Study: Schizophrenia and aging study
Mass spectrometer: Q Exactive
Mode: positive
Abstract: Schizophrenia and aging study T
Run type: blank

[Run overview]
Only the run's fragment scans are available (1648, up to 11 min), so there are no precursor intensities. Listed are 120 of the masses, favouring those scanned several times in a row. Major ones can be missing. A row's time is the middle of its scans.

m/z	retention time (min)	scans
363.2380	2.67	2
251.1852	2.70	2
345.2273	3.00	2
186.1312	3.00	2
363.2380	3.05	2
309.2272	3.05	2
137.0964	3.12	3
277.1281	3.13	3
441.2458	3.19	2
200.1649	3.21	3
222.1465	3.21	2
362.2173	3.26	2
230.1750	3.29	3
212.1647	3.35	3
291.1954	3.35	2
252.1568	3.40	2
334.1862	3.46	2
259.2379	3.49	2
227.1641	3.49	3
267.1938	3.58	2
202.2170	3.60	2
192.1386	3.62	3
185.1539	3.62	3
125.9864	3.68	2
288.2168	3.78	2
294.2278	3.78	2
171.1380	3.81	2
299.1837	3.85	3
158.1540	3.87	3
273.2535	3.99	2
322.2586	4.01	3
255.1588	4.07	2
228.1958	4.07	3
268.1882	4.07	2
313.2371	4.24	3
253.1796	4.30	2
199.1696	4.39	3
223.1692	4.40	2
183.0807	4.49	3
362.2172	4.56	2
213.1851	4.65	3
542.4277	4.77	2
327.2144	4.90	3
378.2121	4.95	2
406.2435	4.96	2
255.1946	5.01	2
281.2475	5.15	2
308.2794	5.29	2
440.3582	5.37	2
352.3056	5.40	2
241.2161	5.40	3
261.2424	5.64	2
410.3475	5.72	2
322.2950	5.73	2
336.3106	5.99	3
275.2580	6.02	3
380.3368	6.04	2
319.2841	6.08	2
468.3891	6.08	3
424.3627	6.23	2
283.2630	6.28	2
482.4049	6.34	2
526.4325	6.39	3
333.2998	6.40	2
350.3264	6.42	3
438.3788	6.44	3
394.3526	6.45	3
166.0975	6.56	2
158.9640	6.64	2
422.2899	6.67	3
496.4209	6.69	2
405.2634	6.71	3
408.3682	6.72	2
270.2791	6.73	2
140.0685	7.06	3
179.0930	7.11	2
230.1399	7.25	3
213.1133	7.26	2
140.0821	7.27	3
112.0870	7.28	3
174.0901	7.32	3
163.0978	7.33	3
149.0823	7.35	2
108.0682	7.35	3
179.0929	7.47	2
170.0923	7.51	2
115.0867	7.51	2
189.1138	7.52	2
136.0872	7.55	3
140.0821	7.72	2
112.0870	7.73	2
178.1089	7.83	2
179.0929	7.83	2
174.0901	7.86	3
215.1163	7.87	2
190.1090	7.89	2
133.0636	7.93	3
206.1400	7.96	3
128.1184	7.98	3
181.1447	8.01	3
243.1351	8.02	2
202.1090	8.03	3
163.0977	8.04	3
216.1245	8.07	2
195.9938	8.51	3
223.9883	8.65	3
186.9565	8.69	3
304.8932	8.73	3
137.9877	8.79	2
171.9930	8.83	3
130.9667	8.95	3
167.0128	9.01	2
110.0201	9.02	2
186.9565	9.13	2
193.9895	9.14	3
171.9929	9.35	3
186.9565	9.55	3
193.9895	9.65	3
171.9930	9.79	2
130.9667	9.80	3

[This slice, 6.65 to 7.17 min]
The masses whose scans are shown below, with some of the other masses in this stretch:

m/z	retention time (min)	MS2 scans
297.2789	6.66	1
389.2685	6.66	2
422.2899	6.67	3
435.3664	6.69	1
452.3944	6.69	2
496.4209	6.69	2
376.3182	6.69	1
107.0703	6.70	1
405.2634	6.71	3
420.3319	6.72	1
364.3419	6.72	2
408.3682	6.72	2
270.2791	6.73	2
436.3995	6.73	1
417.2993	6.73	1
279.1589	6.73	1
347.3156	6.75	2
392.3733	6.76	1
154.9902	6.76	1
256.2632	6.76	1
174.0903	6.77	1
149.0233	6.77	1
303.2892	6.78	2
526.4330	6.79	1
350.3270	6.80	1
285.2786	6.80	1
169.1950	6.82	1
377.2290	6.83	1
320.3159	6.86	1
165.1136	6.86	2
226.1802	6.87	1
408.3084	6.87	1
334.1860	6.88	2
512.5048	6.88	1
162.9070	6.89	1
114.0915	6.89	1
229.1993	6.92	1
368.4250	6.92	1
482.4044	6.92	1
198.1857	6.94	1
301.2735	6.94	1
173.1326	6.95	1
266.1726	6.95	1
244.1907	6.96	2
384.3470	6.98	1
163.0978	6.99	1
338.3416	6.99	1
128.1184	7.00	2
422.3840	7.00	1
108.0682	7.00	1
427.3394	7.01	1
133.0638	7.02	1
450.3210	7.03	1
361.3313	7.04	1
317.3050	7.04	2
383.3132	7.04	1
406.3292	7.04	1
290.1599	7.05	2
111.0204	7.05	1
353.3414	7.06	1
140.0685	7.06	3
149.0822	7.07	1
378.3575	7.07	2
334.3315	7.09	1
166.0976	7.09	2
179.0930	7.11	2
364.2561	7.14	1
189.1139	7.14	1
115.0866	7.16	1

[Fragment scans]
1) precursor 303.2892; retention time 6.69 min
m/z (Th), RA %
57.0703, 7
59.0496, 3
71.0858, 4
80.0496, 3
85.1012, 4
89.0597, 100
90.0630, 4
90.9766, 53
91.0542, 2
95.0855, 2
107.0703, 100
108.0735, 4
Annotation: Tentatively 2-(2-tetradecoxyethoxy)ethanol, CCCCCCCCCCCCCCOCCOCCO or a related isomer (C18H38O3, [M+H]+).
Peak formulas, by exact mass: 107.0703 C4H11O3+; 71.0858 C5H11+; 57.0703 C4H9+

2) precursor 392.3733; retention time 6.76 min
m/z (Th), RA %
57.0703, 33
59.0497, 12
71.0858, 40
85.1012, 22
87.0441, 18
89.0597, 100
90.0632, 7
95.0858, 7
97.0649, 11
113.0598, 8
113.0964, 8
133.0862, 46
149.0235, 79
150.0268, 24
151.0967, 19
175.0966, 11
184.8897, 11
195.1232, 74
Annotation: C22H50NO4+; most likely C22H46O4 as [M+NH4]+. No structure assigned.
Peak formulas, by exact mass: 151.0967 C6H15O4+; 113.0964 C7H13O+; 113.0598 C6H9O2+; 97.0649 C6H9O+; 95.0858 C7H11+; 87.0441 C4H7O2+; 85.1012 C6H13+; 71.0858 C5H11+; 59.0497 C3H7O+; 57.0703 C4H9+
Ranked candidates for C22H46O4 [M+NH4]+: 2-[2-(2-hexadecoxyethoxy)ethoxy]ethanol, CCCCCCCCCCCCCCCCOCCOCCOCCO: 0.52; 2-[2-[2-(2-hexyldecoxy)ethoxy]ethoxy]ethanol, CCCCCCCCC(CCCCCC)COCCOCCOCCO: 0.04; CC(C)CCCCCCCCCCCCCOCCOCCOCCO (in silico): 0.03; other: 0.41

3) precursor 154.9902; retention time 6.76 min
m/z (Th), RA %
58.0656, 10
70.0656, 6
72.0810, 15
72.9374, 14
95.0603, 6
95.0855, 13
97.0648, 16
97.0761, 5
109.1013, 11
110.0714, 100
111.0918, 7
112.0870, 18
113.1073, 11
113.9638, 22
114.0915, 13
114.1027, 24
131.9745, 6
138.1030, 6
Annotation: Unknown.

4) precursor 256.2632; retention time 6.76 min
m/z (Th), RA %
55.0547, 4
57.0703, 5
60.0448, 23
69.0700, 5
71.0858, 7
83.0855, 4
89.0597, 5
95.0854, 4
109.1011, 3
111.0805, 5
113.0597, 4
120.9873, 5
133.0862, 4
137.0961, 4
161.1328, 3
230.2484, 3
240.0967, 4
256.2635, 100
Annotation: C16H34NO+; most likely C16H33NO as [M+H]+. No structure assigned.
Peak formulas, by exact mass: 256.2635 C16H34NO+ precursor; 230.2484 C14H32NO+ (C2H2 lost); 111.0805 C7H11O+; 109.1011 C8H13+; 95.0854 C7H11+; 83.0855 C6H11+; 71.0858 C5H11+; 69.0700 C5H9+; 60.0448 C2H6NO+; 57.0703 C4H9+; 55.0547 C4H7+

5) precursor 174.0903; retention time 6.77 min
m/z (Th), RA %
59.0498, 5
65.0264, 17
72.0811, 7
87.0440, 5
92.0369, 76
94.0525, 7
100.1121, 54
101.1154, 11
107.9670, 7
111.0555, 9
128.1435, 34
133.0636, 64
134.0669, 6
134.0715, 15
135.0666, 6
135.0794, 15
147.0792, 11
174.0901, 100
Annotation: Mass differences fit HCN to 147.0792. Low-mass fragments fit 135.0666 C6H7N4+, 134.0715 C7H8N3+, 100.1121 C6H14N+, 72.0811 C4H10N+.

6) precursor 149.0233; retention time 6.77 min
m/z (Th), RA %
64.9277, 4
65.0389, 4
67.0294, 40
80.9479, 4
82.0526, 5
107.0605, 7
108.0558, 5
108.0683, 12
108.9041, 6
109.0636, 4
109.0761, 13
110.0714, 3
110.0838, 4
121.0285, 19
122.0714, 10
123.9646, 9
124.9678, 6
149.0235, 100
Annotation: The ion is C8H5O3+. This scan alone may not settle the call.

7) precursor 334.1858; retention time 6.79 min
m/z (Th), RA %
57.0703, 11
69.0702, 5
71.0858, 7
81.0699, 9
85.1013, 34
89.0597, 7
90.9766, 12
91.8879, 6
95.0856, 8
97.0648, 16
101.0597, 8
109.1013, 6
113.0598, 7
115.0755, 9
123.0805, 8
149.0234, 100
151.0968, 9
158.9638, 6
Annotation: Tentative composition C15H28NO7+.
Peak formulas, by exact mass: 151.0968 C6H15O4+; 149.0234 C8H5O3+; 123.0805 C8H11O+; 115.0755 C6H11O2+; 113.0598 C6H9O2+; 109.1013 C8H13+; 101.0597 C5H9O2+; 97.0648 C6H9O+; 95.0856 C7H11+; 89.0597 C4H9O2+; 85.1013 C6H13+; 81.0699 C6H9+; 71.0858 C5H11+; 69.0702 C5H9+; 57.0703 C4H9+

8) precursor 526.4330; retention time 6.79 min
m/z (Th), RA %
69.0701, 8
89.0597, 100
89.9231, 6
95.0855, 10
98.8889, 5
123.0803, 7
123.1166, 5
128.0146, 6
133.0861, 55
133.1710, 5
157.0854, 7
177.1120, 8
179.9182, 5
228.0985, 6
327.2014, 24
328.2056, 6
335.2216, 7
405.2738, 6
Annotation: C27H60NO8+; most likely C27H56O8 as [M+NH4]+. No structure assigned. Class: Organooxygen compounds.
Peak formulas, by exact mass: 327.2014 C14H31O8+; 157.0854 C8H13O3+; 123.1166 C9H15+; 123.0803 C8H11O+; 95.0855 C7H11+; 69.0701 C5H9+
Ranked candidates for C27H56O8 [M+NH4]+: CCCCCCCCCCCCCOCCOCCOCCOCCOCCOCCOCCO: 0.19; CCCCCCCCCCCC(C)OCCOCCOCCOCCOCCOCCOCCO (in silico): 0.10; other: 0.71

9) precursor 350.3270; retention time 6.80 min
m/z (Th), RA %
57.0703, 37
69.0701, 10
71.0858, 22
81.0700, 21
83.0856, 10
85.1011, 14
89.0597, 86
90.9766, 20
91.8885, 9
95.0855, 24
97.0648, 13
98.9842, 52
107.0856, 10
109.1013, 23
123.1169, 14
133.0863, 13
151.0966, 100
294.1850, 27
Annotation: C19H44NO4+; most likely C19H40O4 as [M+NH4]+. No structure assigned. This scan alone may not settle the call.
Peak formulas, by exact mass: 151.0966 C6H15O4+; 123.1169 C9H15+; 109.1013 C8H13+; 107.0856 C8H11+; 97.0648 C6H9O+; 95.0855 C7H11+; 85.1011 C6H13+; 83.0856 C6H11+; 81.0700 C6H9+; 71.0858 C5H11+; 69.0701 C5H9+; 57.0703 C4H9+
Ranked candidates for C19H40O4 [M+NH4]+: 2-[2-(2-tridecoxyethoxy)ethoxy]ethanol, CCCCCCCCCCCCCOCCOCCOCCO: 0.27; 2-[2-(2-tridecan-2-yloxyethoxy)ethoxy]ethanol, CCCCCCCCCCCC(C)OCCOCCOCCO: 0.04; 2-[2-[2-(11-methyldodecoxy)ethoxy]ethoxy]ethanol, CC(C)CCCCCCCCCCOCCOCCOCCO: 0.03; other: 0.66

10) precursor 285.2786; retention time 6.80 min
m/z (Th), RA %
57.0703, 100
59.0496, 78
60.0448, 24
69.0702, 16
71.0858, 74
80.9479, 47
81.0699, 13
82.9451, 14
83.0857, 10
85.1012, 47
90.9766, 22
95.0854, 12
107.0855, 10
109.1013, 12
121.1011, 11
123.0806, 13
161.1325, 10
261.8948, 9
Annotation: C18H37O2+; most likely C18H36O2 as [M+H]+. No structure assigned.
Peak formulas, by exact mass: 121.1011 C9H13+; 109.1013 C8H13+; 107.0855 C8H11+; 95.0854 C7H11+; 85.1012 C6H13+; 83.0857 C6H11+; 81.0699 C6H9+; 71.0858 C5H11+; 69.0702 C5H9+; 59.0496 C3H7O+; 57.0703 C4H9+

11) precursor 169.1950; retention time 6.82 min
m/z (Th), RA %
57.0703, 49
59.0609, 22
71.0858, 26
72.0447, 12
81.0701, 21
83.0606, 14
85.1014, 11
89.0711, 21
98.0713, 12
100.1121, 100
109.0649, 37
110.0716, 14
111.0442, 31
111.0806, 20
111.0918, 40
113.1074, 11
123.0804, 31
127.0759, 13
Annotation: Tentative composition C12H25+. Some main peaks are unassigned, so the spectrum may be mixed.

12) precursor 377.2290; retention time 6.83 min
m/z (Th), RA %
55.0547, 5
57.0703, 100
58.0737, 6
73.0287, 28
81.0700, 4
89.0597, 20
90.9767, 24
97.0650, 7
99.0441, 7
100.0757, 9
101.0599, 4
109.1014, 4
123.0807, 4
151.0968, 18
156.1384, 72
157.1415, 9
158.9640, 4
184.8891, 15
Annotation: Low-mass fragments fit 156.1384 C9H18NO+, 151.0968 C6H15O4+, 100.0757 C5H10NO+, 99.0441 C5H7O2+, 97.0650 C6H9O+, 89.0597 C4H9O2+, 73.0287 C3H5O2+, 57.0703 C4H9+.

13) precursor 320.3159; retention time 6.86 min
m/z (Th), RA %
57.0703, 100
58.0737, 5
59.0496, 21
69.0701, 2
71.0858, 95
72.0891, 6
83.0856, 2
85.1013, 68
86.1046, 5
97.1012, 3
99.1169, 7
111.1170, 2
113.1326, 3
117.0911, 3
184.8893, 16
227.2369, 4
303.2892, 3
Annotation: Comes out with scan 1, and together they fit one molecule, C18H38O3, as [M+H]+ there and [M+NH4]+ here. So this ion is probably C18H42NO3+.
Peak formulas, by exact mass: 99.1169 C7H15+; 85.1013 C6H13+; 71.0858 C5H11+; 59.0496 C3H7O+; 57.0703 C4H9+
Ranked candidates for C18H38O3 [M+NH4]+: 1-(1-dodecoxypropan-2-yloxy)propan-2-ol, CCCCCCCCCCCCOCC(C)OCC(C)O: 0.24; other: 0.76

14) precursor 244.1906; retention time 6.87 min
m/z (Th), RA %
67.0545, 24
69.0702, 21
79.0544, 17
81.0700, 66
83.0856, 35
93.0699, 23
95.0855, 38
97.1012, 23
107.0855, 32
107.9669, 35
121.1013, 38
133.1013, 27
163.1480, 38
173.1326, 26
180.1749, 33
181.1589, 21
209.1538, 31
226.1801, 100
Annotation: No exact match. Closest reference: Brassylic acid, O=C(O)CCCCCCCCCCCC(=O)O ([M+H]+ 245.1747), shifted by -0.9840 (+HN -O). That gives C13H25NO3 ([M+H]+). The scaffold is a hypothesis.
Peak formulas, by exact mass: 226.1801 C13H24NO2+ (H2O lost); 209.1538 C13H21O2+ (H2O + NH3 lost); 181.1589 C12H21O+ (CH5NO2 lost); 180.1749 C12H22N+ (CH2O2 + H2O lost); 173.1326 C13H17+; 163.1480 C12H19+; 121.1013 C9H13+; 107.0855 C8H11+; 97.1012 C7H13+; 95.0855 C7H11+; 93.0699 C7H9+; 83.0856 C6H11+; 81.0700 C6H9+; 79.0544 C6H7+; 69.0702 C5H9+; 67.0545 C5H7+

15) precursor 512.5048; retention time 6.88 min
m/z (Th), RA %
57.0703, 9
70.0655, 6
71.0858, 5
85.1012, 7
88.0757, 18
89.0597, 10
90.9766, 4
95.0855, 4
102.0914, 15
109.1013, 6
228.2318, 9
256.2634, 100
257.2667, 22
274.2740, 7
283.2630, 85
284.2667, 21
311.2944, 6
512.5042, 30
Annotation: The ion is C32H66NO3+.
Peak formulas, by exact mass: 512.5042 C32H66NO3+ precursor; 311.2944 C20H39O2+; 283.2630 C18H35O2+; 274.2740 C16H36NO2+; 256.2634 C16H34NO+; 228.2318 C14H30NO+; 109.1013 C8H13+; 102.0914 C5H12NO+; 95.0855 C7H11+; 88.0757 C4H10NO+; 85.1012 C6H13+; 71.0858 C5H11+; 70.0655 C4H8N+; 57.0703 C4H9+

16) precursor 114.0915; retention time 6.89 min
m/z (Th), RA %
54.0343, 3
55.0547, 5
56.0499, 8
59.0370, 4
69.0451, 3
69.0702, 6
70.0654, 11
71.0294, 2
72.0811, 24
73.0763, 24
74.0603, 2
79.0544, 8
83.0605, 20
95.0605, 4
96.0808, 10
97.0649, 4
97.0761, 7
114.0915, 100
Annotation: The ion is C6H12NO+.
Peak formulas, by exact mass: 114.0915 C6H12NO+ precursor; 97.0649 C6H9O+ (NH3 lost); 96.0808 C6H10N+ (H2O lost); 79.0544 C6H7+ (H2O + NH3 lost); 74.0603 C3H8NO+ (C3H4 lost); 72.0811 C4H10N+ (C2H2O lost); 70.0654 C4H8N+ (C2H4O lost); 69.0702 C5H9+ (CH3NO lost); 56.0499 C3H6N+ (C3H6O lost); 55.0547 C4H7+ (C2H5NO lost); 54.0343 C3H4N+ (C3H8O lost)

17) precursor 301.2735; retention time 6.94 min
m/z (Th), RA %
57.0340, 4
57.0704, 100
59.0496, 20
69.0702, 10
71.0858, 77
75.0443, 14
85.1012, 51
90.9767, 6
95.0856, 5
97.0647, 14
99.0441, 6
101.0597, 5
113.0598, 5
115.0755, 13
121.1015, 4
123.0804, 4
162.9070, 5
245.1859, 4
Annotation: C18H37O3+; most likely C18H36O3 as [M+H]+. No structure assigned.
Peak formulas, by exact mass: 121.1015 C9H13+; 115.0755 C6H11O2+; 113.0598 C6H9O2+; 101.0597 C5H9O2+; 99.0441 C5H7O2+; 97.0647 C6H9O+; 95.0856 C7H11+; 85.1012 C6H13+; 75.0443 C3H7O2+; 71.0858 C5H11+; 69.0702 C5H9+; 59.0496 C3H7O+; 57.0704 C4H9+; 57.0340 C3H5O+

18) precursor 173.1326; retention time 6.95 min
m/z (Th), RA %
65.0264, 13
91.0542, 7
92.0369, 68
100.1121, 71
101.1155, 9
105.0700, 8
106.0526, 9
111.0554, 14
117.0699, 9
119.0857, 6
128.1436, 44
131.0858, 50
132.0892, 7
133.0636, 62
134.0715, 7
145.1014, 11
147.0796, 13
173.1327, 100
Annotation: Tentative composition C13H17+. This ion alone may not settle the call. Some main peaks are unassigned, so the spectrum may be mixed.

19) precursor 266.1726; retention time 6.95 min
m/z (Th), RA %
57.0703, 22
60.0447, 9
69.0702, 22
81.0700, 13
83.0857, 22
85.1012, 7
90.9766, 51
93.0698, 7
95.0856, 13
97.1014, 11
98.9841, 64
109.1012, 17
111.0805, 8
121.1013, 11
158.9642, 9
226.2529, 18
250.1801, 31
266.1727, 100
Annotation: Appears at about the same time as scan 14, and the two masses fit one molecule, C13H25NO3, as [M+H]+ there and [M+Na]+ here. The ion is then C13H25NNaO3+.
Peak formulas, by exact mass: 266.1727 C13H25NNaO3+ precursor; 121.1013 C9H13+; 111.0805 C7H11O+; 109.1012 C8H13+; 97.1014 C7H13+; 95.0856 C7H11+; 93.0698 C7H9+; 85.1012 C6H13+; 83.0857 C6H11+; 81.0700 C6H9+; 69.0702 C5H9+; 60.0447 C2H6NO+; 57.0703 C4H9+

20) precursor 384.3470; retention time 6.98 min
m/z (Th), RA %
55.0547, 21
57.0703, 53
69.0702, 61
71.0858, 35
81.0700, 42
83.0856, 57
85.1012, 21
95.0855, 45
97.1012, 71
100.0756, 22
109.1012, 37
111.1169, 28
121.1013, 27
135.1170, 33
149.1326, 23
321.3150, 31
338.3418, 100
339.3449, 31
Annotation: C23H46NO3+; most likely C23H45NO3 as [M+H]+. No structure assigned.
Peak formulas, by exact mass: 338.3418 C22H44NO+ (CH2O2 lost); 321.3150 C22H41O+ (CH5NO2 lost); 149.1326 C11H17+; 135.1170 C10H15+; 121.1013 C9H13+; 111.1169 C8H15+; 109.1012 C8H13+; 100.0756 C5H10NO+; 97.1012 C7H13+; 95.0855 C7H11+; 85.1012 C6H13+; 83.0856 C6H11+; 81.0700 C6H9+; 71.0858 C5H11+; 69.0702 C5H9+; 57.0703 C4H9+; 55.0547 C4H7+

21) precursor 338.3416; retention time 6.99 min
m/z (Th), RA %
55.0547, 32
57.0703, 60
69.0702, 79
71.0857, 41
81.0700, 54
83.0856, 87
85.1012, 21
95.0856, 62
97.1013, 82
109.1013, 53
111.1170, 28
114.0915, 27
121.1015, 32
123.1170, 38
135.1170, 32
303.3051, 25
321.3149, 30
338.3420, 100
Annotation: The ion is C22H44NO+.
Peak formulas, by exact mass: 338.3420 C22H44NO+ precursor; 321.3149 C22H41O+ (NH3 lost); 303.3051 C22H39+ (H2O + NH3 lost); 135.1170 C10H15+; 123.1170 C9H15+; 121.1015 C9H13+; 114.0915 C6H12NO+; 111.1170 C8H15+; 109.1013 C8H13+; 97.1013 C7H13+; 95.0856 C7H11+; 85.1012 C6H13+; 83.0856 C6H11+; 81.0700 C6H9+; 71.0857 C5H11+; 69.0702 C5H9+; 57.0703 C4H9+; 55.0547 C4H7+

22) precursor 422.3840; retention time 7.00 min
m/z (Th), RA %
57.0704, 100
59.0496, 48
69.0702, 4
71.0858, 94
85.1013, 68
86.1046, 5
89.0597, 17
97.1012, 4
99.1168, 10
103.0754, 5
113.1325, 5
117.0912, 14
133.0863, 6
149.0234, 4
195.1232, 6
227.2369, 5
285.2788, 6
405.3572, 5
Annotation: C23H52NO5+; most likely C23H48O5 as [M+NH4]+. No structure assigned.
Peak formulas, by exact mass: 405.3572 C23H49O5+ (NH3 lost); 227.2369 C15H31O+; 195.1232 C8H19O5+; 117.0912 C6H13O2+; 113.1325 C8H17+; 103.0754 C5H11O2+; 99.1168 C7H15+; 97.1012 C7H13+; 85.1013 C6H13+; 71.0858 C5H11+; 59.0496 C3H7O+; 57.0704 C4H9+
Ranked candidates for C23H48O5 [M+NH4]+: CCCCCCCCCCCCOCC(C)OCC(C)OCC(C)OCCO (in silico): 0.14; CCCCCCCCCCCCOCC(C)OCC(C)OCCOCC(C)O (in silico): 0.03; other: 0.83

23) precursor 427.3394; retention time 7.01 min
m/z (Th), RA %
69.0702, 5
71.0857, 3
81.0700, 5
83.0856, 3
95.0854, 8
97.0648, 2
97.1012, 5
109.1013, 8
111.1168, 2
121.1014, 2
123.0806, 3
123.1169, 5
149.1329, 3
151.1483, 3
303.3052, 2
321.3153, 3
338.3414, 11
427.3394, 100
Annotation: Comes out with scan 22, and the two masses fit one molecule, C23H48O5, as [M+NH4]+ there and [M+Na]+ here. So this ion is probably C23H48NaO5+.
Peak formulas, by exact mass: 427.3394 C23H48NaO5+ precursor; 321.3153 C22H41O+; 303.3052 C22H39+; 151.1483 C11H19+; 149.1329 C11H17+; 123.1169 C9H15+; 123.0806 C8H11O+; 121.1014 C9H13+; 111.1168 C8H15+; 109.1013 C8H13+; 97.1012 C7H13+; 97.0648 C6H9O+; 95.0854 C7H11+; 83.0856 C6H11+; 81.0700 C6H9+; 71.0857 C5H11+; 69.0702 C5H9+

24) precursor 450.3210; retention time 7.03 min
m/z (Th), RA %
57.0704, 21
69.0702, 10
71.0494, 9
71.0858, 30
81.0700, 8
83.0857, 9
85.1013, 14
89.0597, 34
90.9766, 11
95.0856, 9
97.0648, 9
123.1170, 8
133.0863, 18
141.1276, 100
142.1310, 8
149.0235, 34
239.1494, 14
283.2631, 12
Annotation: The ion is C26H44NO5+.
Peak formulas, by exact mass: 283.2631 C18H35O2+; 149.0235 C8H5O3+; 141.1276 C9H17O+; 123.1170 C9H15+; 97.0648 C6H9O+; 95.0856 C7H11+; 85.1013 C6H13+; 83.0857 C6H11+; 81.0700 C6H9+; 71.0858 C5H11+; 71.0494 C4H7O+; 69.0702 C5H9+; 57.0704 C4H9+

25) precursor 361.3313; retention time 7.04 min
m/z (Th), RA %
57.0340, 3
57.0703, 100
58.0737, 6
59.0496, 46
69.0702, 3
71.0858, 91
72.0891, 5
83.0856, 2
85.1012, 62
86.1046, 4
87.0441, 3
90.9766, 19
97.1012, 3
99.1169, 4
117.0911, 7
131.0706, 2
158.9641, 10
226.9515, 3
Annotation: The ion is C21H45O4+. Class: Organooxygen compounds.
Peak formulas, by exact mass: 117.0911 C6H13O2+; 85.1012 C6H13+; 71.0858 C5H11+; 59.0496 C3H7O+; 57.0703 C4H9+

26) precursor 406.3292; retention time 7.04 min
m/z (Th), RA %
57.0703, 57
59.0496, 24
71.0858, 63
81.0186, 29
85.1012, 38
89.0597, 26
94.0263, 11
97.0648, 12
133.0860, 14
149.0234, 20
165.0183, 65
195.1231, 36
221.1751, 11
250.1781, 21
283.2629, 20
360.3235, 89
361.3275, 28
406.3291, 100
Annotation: Elutes with scan 20, and the two masses fit one molecule, C23H45NO3, as [M+H]+ there and [M+Na]+ here. That would make the ion C23H45NNaO3+.
Peak formulas, by exact mass: 406.3291 C23H45NNaO3+ precursor; 360.3235 C22H43NNaO+ (CH2O2 lost); 283.2629 C18H35O2+; 250.1781 C13H25NNaO2+; 97.0648 C6H9O+; 94.0263 C3H5NNaO+; 85.1012 C6H13+; 71.0858 C5H11+; 59.0496 C3H7O+; 57.0703 C4H9+

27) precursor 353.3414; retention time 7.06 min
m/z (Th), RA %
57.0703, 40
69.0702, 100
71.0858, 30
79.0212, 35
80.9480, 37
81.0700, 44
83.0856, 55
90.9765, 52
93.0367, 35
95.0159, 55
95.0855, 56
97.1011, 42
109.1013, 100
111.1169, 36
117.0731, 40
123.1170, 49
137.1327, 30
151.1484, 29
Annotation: C23H45O2+; most likely C23H44O2 as [M+H]+. No structure assigned.
Peak formulas, by exact mass: 151.1484 C11H19+; 137.1327 C10H17+; 123.1170 C9H15+; 111.1169 C8H15+; 109.1013 C8H13+; 97.1011 C7H13+; 95.0855 C7H11+; 83.0856 C6H11+; 81.0700 C6H9+; 71.0858 C5H11+; 69.0702 C5H9+; 57.0703 C4H9+

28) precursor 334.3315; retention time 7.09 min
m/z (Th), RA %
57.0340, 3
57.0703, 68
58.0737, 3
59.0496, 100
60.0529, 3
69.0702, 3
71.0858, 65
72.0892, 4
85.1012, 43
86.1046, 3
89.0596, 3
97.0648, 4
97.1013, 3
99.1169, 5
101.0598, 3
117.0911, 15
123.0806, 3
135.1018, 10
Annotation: C19H44NO3+; most likely C19H40O3 as [M+NH4]+. No structure assigned.
Peak formulas, by exact mass: 135.1018 C6H15O3+; 117.0911 C6H13O2+; 99.1169 C7H15+; 97.0648 C6H9O+; 85.1012 C6H13+; 71.0858 C5H11+; 59.0496 C3H7O+; 57.0703 C4H9+

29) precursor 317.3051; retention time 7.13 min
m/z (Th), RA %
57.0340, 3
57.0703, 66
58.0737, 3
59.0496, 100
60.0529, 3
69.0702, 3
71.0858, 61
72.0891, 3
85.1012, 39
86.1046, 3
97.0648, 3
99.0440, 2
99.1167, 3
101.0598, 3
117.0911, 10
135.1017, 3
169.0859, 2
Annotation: Elutes with scan 28, and together they fit one molecule, C19H40O3, as [M+NH4]+ there and [M+H]+ here. The ion is then C19H41O3+.
Peak formulas, by exact mass: 117.0911 C6H13O2+; 85.1012 C6H13+; 71.0858 C5H11+; 59.0496 C3H7O+; 57.0703 C4H9+

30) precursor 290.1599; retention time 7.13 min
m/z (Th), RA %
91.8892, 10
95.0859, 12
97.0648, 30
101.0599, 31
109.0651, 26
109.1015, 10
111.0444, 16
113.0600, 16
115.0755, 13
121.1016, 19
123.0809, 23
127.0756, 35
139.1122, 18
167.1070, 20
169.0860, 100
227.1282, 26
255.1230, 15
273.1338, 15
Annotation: The ion is C13H24NO6+.
Peak formulas, by exact mass: 273.1338 C13H21O6+ (NH3 lost); 255.1230 C13H19O5+ (H2O + NH3 lost); 227.1282 C12H19O4+ (CH5NO2 lost); 169.0860 C9H13O3+; 167.1070 C10H15O2+; 139.1122 C9H15O+; 127.0756 C7H11O2+; 123.0809 C8H11O+; 121.1016 C9H13+; 115.0755 C6H11O2+; 113.0600 C6H9O2+; 111.0444 C6H7O2+; 109.1015 C8H13+; 109.0651 C7H9O+; 101.0599 C5H9O2+; 97.0648 C6H9O+; 95.0859 C7H11+

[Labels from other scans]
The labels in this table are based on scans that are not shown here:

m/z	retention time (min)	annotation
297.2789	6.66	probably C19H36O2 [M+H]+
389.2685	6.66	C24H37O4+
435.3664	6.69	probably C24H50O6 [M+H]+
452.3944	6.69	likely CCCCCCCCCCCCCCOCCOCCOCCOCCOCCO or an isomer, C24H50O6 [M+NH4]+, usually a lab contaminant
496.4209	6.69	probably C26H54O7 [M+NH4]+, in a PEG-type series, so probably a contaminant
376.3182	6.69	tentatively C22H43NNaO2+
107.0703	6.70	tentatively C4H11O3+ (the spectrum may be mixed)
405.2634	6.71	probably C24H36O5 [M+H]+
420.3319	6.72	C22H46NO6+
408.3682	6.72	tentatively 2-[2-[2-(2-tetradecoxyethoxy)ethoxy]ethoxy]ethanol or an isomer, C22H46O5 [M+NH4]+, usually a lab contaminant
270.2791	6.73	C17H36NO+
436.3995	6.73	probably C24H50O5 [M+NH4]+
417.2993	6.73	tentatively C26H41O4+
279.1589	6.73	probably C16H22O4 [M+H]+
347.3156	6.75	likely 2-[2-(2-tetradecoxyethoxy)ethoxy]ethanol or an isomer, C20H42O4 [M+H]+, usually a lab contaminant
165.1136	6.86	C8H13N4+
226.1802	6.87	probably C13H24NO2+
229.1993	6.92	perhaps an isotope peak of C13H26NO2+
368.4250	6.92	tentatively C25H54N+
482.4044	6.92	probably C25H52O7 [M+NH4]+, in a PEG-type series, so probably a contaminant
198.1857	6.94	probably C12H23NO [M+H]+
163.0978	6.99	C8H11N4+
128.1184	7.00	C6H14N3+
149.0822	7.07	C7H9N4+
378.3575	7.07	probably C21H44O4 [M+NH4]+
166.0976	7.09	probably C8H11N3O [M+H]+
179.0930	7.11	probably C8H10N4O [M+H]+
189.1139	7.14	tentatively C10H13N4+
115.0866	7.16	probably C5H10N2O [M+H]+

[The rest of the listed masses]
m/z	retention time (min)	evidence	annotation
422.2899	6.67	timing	probably [M+NH4]+ of the molecule that gives 405.2634 (C24H36O5)
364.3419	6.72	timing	probably [M+NH4]+ of the molecule that gives 347.3156 (likely 2-[2-(2-tetradecoxyethoxy)ethoxy]ethanol or an isomer), usually a lab contaminant
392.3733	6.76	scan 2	probably C22H46O4 [M+NH4]+
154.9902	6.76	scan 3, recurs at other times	not assigned (perhaps background, or a peak's tail)
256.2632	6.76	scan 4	probably C16H33NO [M+H]+
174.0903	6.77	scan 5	not assigned
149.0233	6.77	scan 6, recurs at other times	probably C8H5O3+ (perhaps background, or a peak's tail)
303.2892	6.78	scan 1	tentatively 2-(2-tetradecoxyethoxy)ethanol or an isomer, C18H38O3 [M+H]+, usually a lab contaminant
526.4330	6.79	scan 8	probably C27H56O8 [M+NH4]+
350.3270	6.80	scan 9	probably C19H40O4 [M+NH4]+, in a PEG-type series, so probably a contaminant
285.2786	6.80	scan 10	probably C18H36O2 [M+H]+
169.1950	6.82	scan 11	tentatively C12H25+ (the spectrum may be mixed)
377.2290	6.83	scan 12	not assigned
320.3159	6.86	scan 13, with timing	probably [M+NH4]+ of the molecule that gives 303.2892 (tentatively 2-(2-tetradecoxyethoxy)ethanol or an isomer), usually a lab contaminant
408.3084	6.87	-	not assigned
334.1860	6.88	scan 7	tentatively C15H28NO7+
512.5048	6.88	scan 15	C32H66NO3+
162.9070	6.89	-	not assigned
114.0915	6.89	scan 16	C6H12NO+
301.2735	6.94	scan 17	probably C18H36O3 [M+H]+
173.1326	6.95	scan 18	tentatively C13H17+ (the spectrum may be mixed)
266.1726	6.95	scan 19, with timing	probably [M+Na]+ of the molecule that gives 244.1907 (C13H25NO3)
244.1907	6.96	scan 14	probably C13H25NO3 [M+H]+
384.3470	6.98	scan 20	probably C23H45NO3 [M+H]+
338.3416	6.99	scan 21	C22H44NO+
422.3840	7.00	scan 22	probably C23H48O5 [M+NH4]+
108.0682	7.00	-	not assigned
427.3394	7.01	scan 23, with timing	probably [M+Na]+ of the molecule that gives 422.3840 (C23H48O5)
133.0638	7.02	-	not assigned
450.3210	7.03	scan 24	C26H44NO5+
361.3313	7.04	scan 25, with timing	probably [M+H]+ of the molecule that gives 378.3575 (C21H44O4)
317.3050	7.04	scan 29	probably C19H40O3 [M+H]+
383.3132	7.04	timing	probably [M+Na]+ of the molecule that gives 378.3575 (C21H44O4)
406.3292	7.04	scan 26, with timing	probably [M+Na]+ of the molecule that gives 384.3470 (C23H45NO3)
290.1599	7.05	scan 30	C13H24NO6+
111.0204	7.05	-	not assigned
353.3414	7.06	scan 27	probably C23H44O2 [M+H]+
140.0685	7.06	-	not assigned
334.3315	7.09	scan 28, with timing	probably [M+NH4]+ of the molecule that gives 317.3050 (C19H40O3)
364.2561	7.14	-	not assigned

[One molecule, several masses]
- At 6.71 min, 2 masses probably come from one molecule, C24H36O5: 405.2634 [M+H]+ and 422.2899 [M+NH4]+.
- At 6.75 min, 2 masses probably come from one molecule, likely 2-[2-(2-tetradecoxyethoxy)ethoxy]ethanol or an isomer (C20H42O4), usually a lab contaminant: 347.3156 [M+H]+ and 364.3419 [M+NH4]+.
- At 6.78 min, 2 masses probably come from one molecule, tentatively 2-(2-tetradecoxyethoxy)ethanol or an isomer (C18H38O3), usually a lab contaminant: 303.2892 [M+H]+ and 320.3159 [M+NH4]+.
- At 6.96 min, 2 masses probably come from one molecule, C13H25NO3: 244.1907 [M+H]+ and 266.1726 [M+Na]+.
- At 6.98 min, 2 masses probably come from one molecule, C23H45NO3: 384.3470 [M+H]+ and 406.3292 [M+Na]+.
- At 7.00 min, 2 masses probably come from one molecule, C23H48O5: 422.3840 [M+NH4]+ and 427.3394 [M+Na]+.
- At 7.04 min, 2 masses probably come from one molecule, C19H40O3: 317.3050 [M+H]+ and 334.3315 [M+NH4]+.
- At 7.07 min, 3 masses probably come from one molecule, C21H44O4: 378.3575 [M+NH4]+, 361.3313 [M+H]+ and 383.3132 [M+Na]+.